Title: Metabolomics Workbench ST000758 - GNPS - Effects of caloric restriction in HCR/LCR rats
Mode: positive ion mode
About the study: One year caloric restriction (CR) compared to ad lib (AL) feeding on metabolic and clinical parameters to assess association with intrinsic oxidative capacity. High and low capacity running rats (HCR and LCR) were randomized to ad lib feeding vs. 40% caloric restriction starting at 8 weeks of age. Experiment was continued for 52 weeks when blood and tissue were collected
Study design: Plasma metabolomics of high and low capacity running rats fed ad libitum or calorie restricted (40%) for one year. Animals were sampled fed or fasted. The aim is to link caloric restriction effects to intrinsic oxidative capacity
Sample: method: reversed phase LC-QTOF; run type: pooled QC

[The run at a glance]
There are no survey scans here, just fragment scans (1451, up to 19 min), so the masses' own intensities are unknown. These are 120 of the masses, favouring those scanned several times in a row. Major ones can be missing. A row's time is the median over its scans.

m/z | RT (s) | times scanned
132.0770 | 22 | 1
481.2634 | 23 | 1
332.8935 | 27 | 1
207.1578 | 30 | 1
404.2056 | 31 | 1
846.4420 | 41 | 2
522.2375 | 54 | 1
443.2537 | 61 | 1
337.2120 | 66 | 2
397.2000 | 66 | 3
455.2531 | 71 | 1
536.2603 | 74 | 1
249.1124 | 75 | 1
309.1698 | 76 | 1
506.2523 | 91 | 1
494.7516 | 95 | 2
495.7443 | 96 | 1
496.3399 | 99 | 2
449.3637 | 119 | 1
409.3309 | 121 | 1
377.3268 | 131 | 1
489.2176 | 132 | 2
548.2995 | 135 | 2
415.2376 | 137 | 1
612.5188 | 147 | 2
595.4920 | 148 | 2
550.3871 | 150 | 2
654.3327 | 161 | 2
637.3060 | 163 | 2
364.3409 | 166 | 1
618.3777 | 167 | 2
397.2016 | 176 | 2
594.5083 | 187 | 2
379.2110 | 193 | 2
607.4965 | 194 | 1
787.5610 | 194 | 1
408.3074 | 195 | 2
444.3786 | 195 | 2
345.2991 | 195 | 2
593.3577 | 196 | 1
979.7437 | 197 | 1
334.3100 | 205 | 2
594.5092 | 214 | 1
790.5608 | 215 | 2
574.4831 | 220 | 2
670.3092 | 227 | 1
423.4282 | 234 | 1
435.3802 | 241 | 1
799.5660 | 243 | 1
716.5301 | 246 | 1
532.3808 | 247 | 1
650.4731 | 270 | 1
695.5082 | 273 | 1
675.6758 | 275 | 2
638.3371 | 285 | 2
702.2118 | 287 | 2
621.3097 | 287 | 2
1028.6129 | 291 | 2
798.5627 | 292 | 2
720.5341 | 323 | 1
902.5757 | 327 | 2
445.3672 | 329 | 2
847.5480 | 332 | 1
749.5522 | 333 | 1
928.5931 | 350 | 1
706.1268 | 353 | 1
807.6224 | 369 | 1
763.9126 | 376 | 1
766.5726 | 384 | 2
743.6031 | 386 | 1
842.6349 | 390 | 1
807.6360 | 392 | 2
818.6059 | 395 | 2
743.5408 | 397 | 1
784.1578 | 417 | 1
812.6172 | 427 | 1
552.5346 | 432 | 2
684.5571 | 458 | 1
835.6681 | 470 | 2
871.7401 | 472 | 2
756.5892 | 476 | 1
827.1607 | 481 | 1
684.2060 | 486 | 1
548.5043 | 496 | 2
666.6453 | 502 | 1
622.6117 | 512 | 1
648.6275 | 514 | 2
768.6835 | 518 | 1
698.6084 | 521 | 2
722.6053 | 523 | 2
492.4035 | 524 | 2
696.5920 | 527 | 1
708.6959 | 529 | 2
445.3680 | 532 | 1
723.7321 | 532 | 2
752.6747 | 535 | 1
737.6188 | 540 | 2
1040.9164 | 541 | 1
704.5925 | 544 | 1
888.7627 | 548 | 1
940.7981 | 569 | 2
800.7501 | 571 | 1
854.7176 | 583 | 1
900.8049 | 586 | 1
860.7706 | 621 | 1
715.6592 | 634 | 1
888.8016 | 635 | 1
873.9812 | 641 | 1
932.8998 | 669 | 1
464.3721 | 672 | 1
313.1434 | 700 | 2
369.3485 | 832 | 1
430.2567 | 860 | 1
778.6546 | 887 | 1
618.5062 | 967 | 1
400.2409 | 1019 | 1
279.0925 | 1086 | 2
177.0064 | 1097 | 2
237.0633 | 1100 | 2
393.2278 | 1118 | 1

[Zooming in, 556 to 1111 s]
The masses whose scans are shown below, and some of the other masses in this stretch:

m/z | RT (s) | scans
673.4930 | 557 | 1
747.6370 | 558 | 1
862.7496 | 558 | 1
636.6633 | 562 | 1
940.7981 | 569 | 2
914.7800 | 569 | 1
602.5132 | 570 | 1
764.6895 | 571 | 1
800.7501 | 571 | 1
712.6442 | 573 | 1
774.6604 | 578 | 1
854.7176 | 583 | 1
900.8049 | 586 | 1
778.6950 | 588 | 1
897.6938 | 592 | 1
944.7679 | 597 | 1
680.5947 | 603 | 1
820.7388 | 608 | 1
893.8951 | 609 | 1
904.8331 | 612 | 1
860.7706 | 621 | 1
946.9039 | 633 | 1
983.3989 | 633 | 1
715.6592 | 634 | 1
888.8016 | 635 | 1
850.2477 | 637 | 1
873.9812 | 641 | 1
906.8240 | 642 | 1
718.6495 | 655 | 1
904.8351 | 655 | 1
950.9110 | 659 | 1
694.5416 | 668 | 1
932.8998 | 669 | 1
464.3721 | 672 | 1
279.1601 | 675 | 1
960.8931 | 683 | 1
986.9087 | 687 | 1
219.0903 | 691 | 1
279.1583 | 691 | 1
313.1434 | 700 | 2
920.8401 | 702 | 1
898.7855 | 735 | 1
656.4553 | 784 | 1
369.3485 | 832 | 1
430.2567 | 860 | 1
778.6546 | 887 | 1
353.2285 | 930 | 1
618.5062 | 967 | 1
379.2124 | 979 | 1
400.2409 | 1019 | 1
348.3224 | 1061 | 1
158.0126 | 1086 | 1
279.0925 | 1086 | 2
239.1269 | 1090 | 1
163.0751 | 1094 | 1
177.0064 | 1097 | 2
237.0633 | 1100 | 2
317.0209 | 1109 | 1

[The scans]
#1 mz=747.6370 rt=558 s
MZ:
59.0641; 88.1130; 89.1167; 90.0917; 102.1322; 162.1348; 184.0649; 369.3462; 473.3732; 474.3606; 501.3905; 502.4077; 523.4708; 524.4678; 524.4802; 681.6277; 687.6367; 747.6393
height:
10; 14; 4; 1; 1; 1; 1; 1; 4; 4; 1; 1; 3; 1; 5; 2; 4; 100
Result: Best ion formula, uncertain: C49H83N2O3+. Another ion of the same compound would help confirm this.

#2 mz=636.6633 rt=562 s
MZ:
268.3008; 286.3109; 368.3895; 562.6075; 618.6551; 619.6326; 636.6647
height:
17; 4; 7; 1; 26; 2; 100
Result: Tentatively N-[(2S,3R)-3-hydroxyoctadecan-2-yl]tetracosanamide, CCCCCCCCCCCCCCCCCCCCCCCC(=O)NC(C)C(O)CCCCCCCCCCCCCCC or a related isomer (C42H85NO2, [M+H]+).
Peak assignments: 636.6647: C42H86NO2+ precursor | 618.6551: C42H84NO+ (loss of H2O) | 368.3895: C24H50NO+ | 286.3109: C18H40NO+ | 268.3008: C18H38N+

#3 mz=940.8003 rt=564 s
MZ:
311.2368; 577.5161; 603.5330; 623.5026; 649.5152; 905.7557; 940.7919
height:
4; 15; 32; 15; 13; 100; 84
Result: Best ion formula, uncertain: C59H106NO7+.
Peak assignments: 940.7919: C59H106NO7+ precursor | 905.7557: C59H101O6+ (loss of H2O + NH3) | 623.5026: C41H67O4+ | 603.5330: C39H71O4+ | 311.2368: C22H31O+

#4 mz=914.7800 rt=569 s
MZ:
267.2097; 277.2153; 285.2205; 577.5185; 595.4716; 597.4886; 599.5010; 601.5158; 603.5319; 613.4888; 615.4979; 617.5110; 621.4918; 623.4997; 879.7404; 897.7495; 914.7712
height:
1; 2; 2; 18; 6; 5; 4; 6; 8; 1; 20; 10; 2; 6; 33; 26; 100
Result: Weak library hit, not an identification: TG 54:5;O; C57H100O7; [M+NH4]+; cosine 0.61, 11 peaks.

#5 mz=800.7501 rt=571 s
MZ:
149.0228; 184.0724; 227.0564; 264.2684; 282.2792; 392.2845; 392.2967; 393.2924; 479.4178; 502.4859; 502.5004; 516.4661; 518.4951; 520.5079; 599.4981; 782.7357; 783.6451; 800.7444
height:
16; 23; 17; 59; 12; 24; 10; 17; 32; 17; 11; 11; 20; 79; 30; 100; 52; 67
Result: A weak lead: Cer 52:4;O3, C52H97NO4, [M+H]+.
Peak assignments: 800.7444: C52H98NO4+ precursor | 782.7357: C52H96NO3+ (loss of H2O) | 520.5079: C34H66NO2+ | 518.4951: C34H64NO2+ | 502.5004: C34H64NO+ | 502.4859: C30H64NO4+ | 282.2792: C18H36NO+ | 264.2684: C18H34N+ | 149.0228: C8H5O3+

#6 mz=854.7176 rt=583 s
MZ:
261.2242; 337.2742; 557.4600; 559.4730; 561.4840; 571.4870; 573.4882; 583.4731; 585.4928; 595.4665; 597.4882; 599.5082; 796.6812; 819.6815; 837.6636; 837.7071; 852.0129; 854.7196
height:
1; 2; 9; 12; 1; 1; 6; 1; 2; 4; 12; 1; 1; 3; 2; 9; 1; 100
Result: Likely formula C54H92O6 ([M+NH4]+, ion C54H96NO6+). A better scan would help confirm this.
Peak assignments: 854.7196: C54H96NO6+ precursor | 796.6812: C51H90NO5+ (loss of C3H6O) | 597.4882: C39H65O4+ | 583.4731: C38H63O4+ | 573.4882: C37H65O4+ | 559.4730: C36H63O4+ | 557.4600: C36H61O4+ | 337.2742: C21H37O3+

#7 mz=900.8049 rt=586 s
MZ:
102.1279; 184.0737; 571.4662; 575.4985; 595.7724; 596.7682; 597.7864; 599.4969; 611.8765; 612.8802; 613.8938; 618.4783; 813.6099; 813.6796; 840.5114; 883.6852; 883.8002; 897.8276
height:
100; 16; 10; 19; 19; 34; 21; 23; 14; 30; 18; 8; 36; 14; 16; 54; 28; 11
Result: Best ion formula, uncertain: C57H106NO6+.

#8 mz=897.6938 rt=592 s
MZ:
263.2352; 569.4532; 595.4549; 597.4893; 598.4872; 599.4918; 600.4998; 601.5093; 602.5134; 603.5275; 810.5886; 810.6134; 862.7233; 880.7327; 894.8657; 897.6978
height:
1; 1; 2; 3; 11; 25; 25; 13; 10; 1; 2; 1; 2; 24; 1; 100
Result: The ion is C57H94NaO6+. Another ion of the same compound would help confirm this.

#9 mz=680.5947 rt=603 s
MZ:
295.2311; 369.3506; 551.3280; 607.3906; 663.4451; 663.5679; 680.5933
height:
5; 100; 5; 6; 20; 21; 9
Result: Likely formula C45H74O3 ([M+NH4]+, ion C45H78NO3+). Class: Steroids and steroid derivatives.
Peak assignments: 680.5933: C45H78NO3+ precursor | 369.3506: C27H45+

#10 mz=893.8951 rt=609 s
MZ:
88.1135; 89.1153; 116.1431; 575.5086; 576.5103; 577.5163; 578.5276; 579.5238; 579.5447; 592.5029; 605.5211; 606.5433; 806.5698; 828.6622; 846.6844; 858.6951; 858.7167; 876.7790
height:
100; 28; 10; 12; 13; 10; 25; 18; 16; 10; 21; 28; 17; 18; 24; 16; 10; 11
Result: Fragments with one fitting formula: 116.1431 C7H18N+.

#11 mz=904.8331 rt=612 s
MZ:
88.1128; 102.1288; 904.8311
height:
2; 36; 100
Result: Best ion formula, uncertain: C57H110NO6+. A better scan would help confirm this.

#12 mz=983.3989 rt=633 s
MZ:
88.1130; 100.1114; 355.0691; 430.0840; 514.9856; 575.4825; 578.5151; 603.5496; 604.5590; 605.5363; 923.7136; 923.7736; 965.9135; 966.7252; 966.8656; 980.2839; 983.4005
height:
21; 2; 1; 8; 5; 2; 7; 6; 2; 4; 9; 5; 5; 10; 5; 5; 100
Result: Fragments with one fitting formula: 100.1114 C6H14N+, 88.1130 C5H14N+.

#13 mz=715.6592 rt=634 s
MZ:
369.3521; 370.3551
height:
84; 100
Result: Ranked ion formulas (unconfirmed): C42H87N2O6+ 0.09.

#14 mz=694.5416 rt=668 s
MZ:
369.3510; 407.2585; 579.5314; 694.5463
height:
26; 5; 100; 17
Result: Best ion formula, uncertain: C37H77NO8P+.

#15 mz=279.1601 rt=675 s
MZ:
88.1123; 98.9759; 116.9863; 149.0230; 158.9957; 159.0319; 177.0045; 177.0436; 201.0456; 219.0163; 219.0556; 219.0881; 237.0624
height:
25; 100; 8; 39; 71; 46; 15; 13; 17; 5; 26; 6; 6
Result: Reads as calcium adduct ion (CaC10H27N2O4+).

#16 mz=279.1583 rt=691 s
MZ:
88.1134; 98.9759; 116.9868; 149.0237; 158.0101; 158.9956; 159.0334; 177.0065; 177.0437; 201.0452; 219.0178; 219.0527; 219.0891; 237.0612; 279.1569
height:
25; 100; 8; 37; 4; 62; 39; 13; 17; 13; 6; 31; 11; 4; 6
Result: Reads as calcium adduct ion (CaC10H27N2O4+).

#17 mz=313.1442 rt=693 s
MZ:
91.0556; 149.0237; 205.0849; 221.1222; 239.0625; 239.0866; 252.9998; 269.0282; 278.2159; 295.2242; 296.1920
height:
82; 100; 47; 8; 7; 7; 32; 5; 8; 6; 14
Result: The ion is C19H21O4+. A better scan would help confirm this.

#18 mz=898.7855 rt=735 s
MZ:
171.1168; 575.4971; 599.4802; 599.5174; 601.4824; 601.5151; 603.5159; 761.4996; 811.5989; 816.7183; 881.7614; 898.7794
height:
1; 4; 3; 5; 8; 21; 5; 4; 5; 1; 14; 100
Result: Mass differences fit NH3 to 881.7614. Fragments with one fitting formula: 171.1168 C13H15+.

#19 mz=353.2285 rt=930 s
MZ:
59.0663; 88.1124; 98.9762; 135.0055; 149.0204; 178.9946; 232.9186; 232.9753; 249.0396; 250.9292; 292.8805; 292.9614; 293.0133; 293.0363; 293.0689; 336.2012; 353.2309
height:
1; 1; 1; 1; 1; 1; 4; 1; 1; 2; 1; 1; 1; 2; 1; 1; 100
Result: Mass differences fit NH3 to 336.2012. Fragments with one fitting formula: 88.1124 C5H14N+.

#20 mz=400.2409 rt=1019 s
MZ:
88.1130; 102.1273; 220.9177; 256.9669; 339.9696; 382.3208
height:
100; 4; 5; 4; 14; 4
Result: Fragments with one fitting formula: 88.1130 C5H14N+. Ranked ion formulas (unconfirmed): C23H34N3OS+ 0.16.

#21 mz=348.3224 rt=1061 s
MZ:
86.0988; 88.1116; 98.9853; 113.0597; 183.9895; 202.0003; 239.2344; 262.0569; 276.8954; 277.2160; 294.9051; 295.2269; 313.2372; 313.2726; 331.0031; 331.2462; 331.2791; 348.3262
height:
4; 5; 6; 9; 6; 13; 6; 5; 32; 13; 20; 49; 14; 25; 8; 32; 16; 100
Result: Fragments with one fitting formula: 88.1116 C5H14N+.

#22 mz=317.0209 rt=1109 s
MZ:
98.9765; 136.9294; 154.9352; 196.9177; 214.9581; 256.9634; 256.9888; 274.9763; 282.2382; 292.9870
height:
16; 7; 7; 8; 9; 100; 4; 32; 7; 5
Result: Reads as inorganic or metal-containing ion.

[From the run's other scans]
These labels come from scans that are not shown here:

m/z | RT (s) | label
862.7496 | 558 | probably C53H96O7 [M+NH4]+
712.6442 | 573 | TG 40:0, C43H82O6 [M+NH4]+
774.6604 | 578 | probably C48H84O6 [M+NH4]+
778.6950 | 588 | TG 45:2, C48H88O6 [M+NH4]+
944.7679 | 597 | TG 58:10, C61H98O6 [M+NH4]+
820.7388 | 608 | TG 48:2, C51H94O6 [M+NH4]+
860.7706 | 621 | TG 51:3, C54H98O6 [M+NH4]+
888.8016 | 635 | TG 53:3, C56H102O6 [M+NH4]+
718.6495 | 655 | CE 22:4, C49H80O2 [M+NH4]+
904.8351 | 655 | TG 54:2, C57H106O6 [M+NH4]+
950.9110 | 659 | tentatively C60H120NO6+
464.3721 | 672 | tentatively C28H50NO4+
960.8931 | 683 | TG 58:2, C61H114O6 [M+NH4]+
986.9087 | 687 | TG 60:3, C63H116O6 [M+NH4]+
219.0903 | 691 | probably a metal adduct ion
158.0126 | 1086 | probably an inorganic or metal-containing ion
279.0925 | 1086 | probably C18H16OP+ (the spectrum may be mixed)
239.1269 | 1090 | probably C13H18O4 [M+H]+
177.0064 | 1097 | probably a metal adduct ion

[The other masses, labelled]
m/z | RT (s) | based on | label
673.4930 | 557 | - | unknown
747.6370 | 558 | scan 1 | tentatively C49H83N2O3+
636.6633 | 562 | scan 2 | tentatively N-[(2S,3R)-3-hydroxyoctadecan-2-yl]tetracosanamide or an isomer, C42H85NO2 [M+H]+
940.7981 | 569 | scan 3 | tentatively C59H106NO7+
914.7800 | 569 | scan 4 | unknown
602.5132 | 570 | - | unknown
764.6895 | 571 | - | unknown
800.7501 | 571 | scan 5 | tentatively Cer 52:4;O3, C52H97NO4 [M+H]+
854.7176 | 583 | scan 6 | probably C54H92O6 [M+NH4]+
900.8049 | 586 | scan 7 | tentatively C57H106NO6+
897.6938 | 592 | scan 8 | probably C57H94NaO6+
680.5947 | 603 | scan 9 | probably C45H74O3 [M+NH4]+
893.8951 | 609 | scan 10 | unknown
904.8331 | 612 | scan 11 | tentatively C57H110NO6+
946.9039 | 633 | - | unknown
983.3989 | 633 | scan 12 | unknown
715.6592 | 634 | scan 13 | unknown
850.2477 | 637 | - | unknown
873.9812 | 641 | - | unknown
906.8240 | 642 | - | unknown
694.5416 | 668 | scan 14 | tentatively C37H77NO8P+
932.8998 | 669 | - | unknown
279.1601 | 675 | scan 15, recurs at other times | probably a calcium adduct ion (perhaps background, or a peak's tail)
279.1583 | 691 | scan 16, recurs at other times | probably a calcium adduct ion (perhaps background, or a peak's tail)
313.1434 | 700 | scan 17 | probably C19H21O4+
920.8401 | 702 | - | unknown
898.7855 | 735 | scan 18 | unknown
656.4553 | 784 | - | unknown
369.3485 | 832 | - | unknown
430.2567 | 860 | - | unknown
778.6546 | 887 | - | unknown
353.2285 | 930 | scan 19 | unknown
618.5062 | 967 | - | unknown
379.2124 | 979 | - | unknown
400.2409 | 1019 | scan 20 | unknown
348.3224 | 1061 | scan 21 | unknown
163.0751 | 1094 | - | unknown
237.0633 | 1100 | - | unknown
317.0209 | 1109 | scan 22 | probably an inorganic or metal-containing ion